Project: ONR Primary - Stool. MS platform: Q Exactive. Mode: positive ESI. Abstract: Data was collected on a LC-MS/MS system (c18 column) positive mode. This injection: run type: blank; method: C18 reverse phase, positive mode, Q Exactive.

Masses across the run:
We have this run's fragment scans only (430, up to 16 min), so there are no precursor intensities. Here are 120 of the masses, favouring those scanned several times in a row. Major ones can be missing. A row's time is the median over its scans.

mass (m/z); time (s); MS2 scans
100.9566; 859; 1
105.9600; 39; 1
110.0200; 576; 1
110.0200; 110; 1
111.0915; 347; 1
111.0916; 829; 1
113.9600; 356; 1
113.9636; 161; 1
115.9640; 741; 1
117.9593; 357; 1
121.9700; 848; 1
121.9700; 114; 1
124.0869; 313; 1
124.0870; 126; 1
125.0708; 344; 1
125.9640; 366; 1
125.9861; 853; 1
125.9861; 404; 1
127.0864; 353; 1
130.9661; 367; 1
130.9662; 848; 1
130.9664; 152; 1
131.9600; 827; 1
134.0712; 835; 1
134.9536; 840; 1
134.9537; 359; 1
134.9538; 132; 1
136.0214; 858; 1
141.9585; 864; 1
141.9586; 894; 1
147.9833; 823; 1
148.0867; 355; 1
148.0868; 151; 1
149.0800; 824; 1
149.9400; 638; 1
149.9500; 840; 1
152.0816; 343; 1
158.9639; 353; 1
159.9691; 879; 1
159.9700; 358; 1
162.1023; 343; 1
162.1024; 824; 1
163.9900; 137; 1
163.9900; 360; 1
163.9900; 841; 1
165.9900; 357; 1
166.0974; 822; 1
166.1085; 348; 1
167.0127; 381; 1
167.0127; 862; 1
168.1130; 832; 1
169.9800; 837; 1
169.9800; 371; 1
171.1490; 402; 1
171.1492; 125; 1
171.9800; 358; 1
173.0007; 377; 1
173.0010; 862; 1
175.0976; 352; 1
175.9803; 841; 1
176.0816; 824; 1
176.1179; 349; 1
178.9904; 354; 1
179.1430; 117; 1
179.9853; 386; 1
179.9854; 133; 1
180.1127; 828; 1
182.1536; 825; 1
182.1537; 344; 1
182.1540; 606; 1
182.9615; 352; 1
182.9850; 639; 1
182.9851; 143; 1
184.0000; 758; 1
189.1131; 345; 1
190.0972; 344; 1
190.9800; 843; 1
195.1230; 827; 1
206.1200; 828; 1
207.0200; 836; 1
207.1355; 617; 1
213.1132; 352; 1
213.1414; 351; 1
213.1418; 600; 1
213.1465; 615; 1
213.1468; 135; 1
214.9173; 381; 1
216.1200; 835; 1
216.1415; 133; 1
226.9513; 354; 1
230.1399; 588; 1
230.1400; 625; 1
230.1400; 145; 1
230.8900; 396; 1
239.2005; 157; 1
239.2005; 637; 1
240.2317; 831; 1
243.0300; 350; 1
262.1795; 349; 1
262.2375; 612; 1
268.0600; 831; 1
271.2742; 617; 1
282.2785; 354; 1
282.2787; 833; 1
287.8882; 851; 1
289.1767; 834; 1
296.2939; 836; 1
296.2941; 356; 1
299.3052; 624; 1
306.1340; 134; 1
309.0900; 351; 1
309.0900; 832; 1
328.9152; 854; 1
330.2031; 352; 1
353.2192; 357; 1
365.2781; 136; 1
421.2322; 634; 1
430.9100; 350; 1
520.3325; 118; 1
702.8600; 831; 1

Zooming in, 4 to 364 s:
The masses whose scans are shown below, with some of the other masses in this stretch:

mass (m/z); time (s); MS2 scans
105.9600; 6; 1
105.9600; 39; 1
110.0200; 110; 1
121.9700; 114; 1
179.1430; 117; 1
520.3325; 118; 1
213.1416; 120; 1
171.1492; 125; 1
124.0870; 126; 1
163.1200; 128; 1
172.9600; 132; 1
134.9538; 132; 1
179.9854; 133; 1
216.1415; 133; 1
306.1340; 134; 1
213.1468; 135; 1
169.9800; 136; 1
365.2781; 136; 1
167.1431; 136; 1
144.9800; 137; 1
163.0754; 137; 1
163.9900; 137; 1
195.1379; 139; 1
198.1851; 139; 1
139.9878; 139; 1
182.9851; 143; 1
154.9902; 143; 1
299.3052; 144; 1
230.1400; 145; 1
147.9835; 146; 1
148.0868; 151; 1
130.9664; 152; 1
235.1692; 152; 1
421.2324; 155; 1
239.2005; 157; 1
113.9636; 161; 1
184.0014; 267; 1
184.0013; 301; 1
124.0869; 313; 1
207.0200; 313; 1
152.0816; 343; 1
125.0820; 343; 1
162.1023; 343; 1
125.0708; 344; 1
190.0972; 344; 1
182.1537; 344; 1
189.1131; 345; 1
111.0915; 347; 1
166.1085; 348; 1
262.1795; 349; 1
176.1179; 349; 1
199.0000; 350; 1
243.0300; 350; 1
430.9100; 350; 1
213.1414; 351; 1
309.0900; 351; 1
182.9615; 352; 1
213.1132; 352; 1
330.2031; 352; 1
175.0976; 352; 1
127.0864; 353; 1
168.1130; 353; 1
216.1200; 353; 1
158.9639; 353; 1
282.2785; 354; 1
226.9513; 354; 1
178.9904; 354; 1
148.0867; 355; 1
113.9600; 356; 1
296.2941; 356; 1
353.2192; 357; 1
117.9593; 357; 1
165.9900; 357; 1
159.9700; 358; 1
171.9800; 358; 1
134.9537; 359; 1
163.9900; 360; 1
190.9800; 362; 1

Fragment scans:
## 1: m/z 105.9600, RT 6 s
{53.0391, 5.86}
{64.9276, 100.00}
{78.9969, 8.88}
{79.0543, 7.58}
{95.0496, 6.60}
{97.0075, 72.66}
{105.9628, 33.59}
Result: No formula scored well. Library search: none.

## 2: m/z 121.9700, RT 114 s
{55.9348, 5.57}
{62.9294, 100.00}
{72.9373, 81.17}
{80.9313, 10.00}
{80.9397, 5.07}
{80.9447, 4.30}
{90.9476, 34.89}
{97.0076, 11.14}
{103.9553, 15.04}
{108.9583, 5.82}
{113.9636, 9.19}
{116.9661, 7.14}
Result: Reads as inorganic or metal-containing ion.

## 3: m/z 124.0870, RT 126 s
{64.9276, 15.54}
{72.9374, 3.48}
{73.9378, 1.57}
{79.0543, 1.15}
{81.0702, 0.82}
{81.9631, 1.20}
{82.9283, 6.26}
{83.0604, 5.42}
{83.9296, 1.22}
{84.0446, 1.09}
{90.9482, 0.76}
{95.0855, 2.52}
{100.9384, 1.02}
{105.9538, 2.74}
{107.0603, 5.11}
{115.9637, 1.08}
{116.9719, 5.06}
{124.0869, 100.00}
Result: Best ion formula, uncertain: C6H10N3+. The call may need more than this one scan.

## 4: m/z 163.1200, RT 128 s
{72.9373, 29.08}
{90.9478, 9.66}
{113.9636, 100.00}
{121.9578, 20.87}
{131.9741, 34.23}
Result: Reads as inorganic or metal-containing ion.

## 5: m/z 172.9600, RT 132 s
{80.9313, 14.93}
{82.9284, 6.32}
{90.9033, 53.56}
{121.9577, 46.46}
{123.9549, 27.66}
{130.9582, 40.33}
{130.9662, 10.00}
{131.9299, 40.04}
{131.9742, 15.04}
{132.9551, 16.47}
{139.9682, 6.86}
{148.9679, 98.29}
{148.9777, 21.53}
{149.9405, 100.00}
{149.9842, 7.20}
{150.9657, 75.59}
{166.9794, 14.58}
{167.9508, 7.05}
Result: Reads as inorganic or metal-containing ion.

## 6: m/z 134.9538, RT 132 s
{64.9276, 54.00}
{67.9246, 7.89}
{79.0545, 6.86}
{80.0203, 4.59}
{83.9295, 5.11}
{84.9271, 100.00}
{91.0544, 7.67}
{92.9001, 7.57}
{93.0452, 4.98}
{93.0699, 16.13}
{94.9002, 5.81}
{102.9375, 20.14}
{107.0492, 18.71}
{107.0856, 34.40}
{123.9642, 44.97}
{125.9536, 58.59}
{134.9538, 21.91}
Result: Reads as inorganic or metal-containing ion.

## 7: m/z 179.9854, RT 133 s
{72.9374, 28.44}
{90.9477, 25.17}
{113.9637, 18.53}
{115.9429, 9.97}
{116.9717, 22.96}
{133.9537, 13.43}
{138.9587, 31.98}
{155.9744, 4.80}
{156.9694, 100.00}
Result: Reads as iron adduct ion (FeC5H6N3O+).

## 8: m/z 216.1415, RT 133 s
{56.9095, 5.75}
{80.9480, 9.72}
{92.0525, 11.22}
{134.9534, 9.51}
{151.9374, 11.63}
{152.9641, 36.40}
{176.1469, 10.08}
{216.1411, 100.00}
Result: Best ion formula, uncertain: C11H22NOS+. This scan alone may not settle the call.

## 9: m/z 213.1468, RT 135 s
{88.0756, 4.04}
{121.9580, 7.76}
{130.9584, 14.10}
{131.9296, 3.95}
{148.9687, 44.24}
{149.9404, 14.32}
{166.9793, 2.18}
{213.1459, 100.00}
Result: Reads as inorganic or metal-containing ion.

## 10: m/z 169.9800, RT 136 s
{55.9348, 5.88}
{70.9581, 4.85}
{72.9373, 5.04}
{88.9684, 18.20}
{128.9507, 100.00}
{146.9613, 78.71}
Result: Reads as inorganic or metal-containing ion.

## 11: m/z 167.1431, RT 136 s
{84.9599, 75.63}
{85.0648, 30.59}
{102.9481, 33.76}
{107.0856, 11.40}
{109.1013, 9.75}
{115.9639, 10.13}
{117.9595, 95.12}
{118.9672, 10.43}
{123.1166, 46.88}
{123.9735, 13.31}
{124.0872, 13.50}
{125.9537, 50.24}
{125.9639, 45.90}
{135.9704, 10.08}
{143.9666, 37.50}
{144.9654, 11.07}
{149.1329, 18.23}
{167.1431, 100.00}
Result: Ion C11H19O+, likely [M+H]+ of C11H18O; structure open. Much of the strong signal is not assigned to this ion.

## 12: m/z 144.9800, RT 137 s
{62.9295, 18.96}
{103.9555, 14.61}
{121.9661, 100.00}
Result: Reads as inorganic or metal-containing ion. This scan alone may not settle the call.

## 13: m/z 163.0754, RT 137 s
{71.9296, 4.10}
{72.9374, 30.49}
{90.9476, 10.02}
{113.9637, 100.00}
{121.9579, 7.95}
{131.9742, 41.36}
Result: Composition C10H11O2+; not identified further. Much of the strong signal is not assigned to this ion.

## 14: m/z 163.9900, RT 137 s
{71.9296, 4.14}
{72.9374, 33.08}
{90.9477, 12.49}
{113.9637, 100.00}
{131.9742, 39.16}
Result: Reads as inorganic or metal-containing ion.

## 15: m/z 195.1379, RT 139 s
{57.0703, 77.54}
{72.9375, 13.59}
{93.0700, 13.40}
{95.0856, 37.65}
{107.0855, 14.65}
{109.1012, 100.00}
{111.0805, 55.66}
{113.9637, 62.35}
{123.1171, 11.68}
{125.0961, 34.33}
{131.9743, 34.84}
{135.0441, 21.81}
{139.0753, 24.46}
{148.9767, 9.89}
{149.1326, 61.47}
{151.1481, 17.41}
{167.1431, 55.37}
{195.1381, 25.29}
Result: Ion C12H19O2+, likely [M+H]+ of C12H18O2; structure open.
Annotated peaks: 57.0703 C4H9+; 93.0700 C7H9+; 95.0856 C7H11+; 107.0855 C8H11+; 109.1012 C8H13+; 111.0805 C7H11O+; 123.1171 C9H15+; 125.0961 C8H13O+; 139.0753 C8H11O2+; 149.1326 C11H17+; 151.1481 C11H19+; 167.1431 C11H19O+; 195.1381 C12H19O2+ precursor

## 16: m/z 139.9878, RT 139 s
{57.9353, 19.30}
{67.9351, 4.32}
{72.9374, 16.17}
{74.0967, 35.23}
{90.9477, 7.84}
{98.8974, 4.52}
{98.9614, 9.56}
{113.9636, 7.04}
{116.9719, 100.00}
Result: Reads as inorganic or metal-containing ion.

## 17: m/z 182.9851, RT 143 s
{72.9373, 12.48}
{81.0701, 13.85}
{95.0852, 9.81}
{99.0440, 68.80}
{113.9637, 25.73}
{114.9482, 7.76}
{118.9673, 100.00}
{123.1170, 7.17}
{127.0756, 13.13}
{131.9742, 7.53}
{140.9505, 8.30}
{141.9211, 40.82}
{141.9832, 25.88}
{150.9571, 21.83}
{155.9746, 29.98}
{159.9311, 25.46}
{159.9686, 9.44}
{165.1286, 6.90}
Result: Reads as inorganic or metal-containing ion.

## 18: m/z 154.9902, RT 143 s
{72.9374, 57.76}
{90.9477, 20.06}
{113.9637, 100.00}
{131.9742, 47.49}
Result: Reads as inorganic or metal-containing ion.

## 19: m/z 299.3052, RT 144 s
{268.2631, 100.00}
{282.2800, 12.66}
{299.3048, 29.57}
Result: Tentatively N-[3-(methylamino)propyl]tetradecanamide, CCCCCCCCCCCCCC(=O)NCCCNC or a related isomer (C18H38N2O, [M+H]+).
Annotated peaks: 268.2631 C17H34NO+; 282.2800 C18H36NO+; 299.3048 C18H39N2O+ precursor
Chance of each structure for C18H38N2O [M+H]+: N-[3-(methylamino)propyl]tetradecanamide, CCCCCCCCCCCCCC(=O)NCCCNC: 38%; something else: 62%

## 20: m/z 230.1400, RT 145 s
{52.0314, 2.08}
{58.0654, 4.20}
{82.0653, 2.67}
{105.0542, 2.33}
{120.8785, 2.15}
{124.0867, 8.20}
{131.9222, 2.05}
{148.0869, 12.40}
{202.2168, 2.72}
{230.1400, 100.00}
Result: Best ion formula, uncertain: C12H16N5+.
Annotated peaks: 58.0654 C3H8N+; 82.0653 C5H8N+; 124.0867 C6H10N3+; 148.0869 C8H10N3+; 230.1400 C12H16N5+ precursor

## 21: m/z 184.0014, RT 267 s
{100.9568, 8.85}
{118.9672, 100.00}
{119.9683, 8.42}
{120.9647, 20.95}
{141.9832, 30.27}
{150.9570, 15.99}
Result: Reads as inorganic or metal-containing ion.

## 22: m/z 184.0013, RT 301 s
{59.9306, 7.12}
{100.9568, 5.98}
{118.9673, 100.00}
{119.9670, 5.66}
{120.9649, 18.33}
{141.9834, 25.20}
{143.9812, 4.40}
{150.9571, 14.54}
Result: Reads as inorganic or metal-containing ion.

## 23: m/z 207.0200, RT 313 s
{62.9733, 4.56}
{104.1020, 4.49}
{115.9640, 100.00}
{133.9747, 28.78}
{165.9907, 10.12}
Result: Reads as inorganic or metal-containing ion.

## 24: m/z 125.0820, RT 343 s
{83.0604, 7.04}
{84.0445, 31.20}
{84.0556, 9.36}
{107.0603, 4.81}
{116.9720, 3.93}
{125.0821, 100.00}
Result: Best ion formula, uncertain: C5H9N4+.

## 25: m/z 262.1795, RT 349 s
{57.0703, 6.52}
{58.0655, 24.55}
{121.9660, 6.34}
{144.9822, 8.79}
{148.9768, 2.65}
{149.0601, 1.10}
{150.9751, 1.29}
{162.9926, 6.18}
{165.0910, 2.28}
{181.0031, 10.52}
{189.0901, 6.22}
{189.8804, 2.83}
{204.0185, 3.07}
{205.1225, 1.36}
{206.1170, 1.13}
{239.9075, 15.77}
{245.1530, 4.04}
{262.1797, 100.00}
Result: Composition C16H24NO2+; not identified further. This scan alone may not settle the call.

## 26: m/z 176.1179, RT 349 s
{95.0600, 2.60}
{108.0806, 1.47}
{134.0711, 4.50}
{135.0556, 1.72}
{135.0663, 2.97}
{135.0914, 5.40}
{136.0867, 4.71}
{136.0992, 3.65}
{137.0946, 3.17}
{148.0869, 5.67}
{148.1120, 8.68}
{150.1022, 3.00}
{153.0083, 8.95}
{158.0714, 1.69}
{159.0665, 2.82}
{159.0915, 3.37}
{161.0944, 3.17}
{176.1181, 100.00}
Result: Best ion formula, uncertain: C10H14N3+.
Annotated peaks: 95.0600 C5H7N2+; 108.0806 C7H10N+; 134.0711 C7H8N3+; 135.0914 C8H11N2+; 136.0867 C7H10N3+; 136.0992 C8H12N2+•; 137.0946 C7H11N3+•; 148.0869 C8H10N3+; 150.1022 C8H12N3+; 159.0915 C10H11N2+; 161.0944 C9H11N3+•; 176.1181 C10H14N3+ precursor

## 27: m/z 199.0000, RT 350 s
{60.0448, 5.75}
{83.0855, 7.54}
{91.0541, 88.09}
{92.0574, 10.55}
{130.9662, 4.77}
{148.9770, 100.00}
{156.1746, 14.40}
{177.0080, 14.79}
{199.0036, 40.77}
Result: No formula scored well. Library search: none.

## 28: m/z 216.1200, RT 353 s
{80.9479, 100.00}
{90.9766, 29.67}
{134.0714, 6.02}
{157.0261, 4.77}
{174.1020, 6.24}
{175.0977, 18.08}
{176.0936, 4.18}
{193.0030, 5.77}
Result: No formula scored well. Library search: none.

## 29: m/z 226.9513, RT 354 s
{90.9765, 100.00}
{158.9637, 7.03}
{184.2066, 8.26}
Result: Reads as salt cluster ion.

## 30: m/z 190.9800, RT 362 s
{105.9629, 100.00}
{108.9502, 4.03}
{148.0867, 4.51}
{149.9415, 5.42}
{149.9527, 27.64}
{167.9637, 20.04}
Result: Reads as inorganic or metal-containing ion.

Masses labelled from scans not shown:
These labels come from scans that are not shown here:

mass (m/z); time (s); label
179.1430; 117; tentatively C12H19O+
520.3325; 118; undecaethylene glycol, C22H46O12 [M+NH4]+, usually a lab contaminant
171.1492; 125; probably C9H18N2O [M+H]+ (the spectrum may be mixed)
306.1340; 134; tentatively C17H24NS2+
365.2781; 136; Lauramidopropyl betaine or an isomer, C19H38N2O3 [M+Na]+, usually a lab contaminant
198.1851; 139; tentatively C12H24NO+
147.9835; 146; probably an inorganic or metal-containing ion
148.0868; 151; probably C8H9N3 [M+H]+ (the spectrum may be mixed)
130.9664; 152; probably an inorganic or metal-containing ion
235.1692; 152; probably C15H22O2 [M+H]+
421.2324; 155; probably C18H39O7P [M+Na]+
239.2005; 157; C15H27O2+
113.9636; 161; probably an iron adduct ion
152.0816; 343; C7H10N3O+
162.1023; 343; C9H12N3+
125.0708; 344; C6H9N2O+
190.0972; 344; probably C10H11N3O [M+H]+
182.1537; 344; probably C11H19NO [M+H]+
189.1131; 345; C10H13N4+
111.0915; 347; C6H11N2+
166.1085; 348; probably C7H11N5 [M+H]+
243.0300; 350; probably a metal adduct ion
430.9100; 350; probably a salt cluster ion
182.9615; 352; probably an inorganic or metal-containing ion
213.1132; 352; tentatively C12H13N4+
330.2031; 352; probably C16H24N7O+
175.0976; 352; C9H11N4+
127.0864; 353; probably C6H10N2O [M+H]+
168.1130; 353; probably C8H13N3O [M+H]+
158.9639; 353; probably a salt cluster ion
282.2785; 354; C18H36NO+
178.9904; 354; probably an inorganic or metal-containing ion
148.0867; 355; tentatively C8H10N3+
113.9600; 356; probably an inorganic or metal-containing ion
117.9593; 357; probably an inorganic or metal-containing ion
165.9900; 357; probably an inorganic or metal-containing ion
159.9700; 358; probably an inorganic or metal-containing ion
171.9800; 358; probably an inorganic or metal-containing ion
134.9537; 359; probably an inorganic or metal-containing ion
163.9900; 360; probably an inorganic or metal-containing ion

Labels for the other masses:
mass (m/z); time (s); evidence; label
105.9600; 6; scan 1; no label
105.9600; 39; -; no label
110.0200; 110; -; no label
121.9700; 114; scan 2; probably an inorganic or metal-containing ion
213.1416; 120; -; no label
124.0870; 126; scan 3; tentatively C6H10N3+
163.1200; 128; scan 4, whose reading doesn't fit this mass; no label
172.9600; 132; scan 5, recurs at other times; probably an inorganic or metal-containing ion (perhaps background, or a peak's tail)
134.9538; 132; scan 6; probably an inorganic or metal-containing ion
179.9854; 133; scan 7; probably an iron adduct ion
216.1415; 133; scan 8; tentatively C11H22NOS+
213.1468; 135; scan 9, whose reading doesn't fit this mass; no label
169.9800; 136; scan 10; probably an inorganic or metal-containing ion
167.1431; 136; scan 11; probably C11H18O [M+H]+ (the spectrum may be mixed)
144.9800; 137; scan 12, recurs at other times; probably an inorganic or metal-containing ion (perhaps background, or a peak's tail)
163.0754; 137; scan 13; probably C10H11O2+ (the spectrum may be mixed)
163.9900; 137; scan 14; probably an inorganic or metal-containing ion
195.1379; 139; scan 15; probably C12H18O2 [M+H]+
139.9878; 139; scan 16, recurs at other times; probably an inorganic or metal-containing ion (perhaps background, or a peak's tail)
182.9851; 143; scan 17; probably an inorganic or metal-containing ion
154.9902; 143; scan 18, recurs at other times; probably an inorganic or metal-containing ion (perhaps background, or a peak's tail)
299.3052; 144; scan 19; tentatively N-[3-(methylamino)propyl]tetradecanamide or an isomer, C18H38N2O [M+H]+, usually a lab contaminant
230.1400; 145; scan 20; tentatively C12H16N5+
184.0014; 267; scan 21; probably an inorganic or metal-containing ion
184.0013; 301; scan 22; probably an inorganic or metal-containing ion
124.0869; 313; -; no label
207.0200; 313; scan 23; probably an inorganic or metal-containing ion
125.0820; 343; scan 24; tentatively C5H9N4+
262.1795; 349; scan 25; probably C16H24NO2+
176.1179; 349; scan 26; tentatively C10H14N3+
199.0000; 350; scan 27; no label
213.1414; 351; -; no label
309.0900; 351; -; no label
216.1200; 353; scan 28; no label
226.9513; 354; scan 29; probably a salt cluster ion
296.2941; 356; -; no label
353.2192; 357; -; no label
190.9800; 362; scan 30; probably an inorganic or metal-containing ion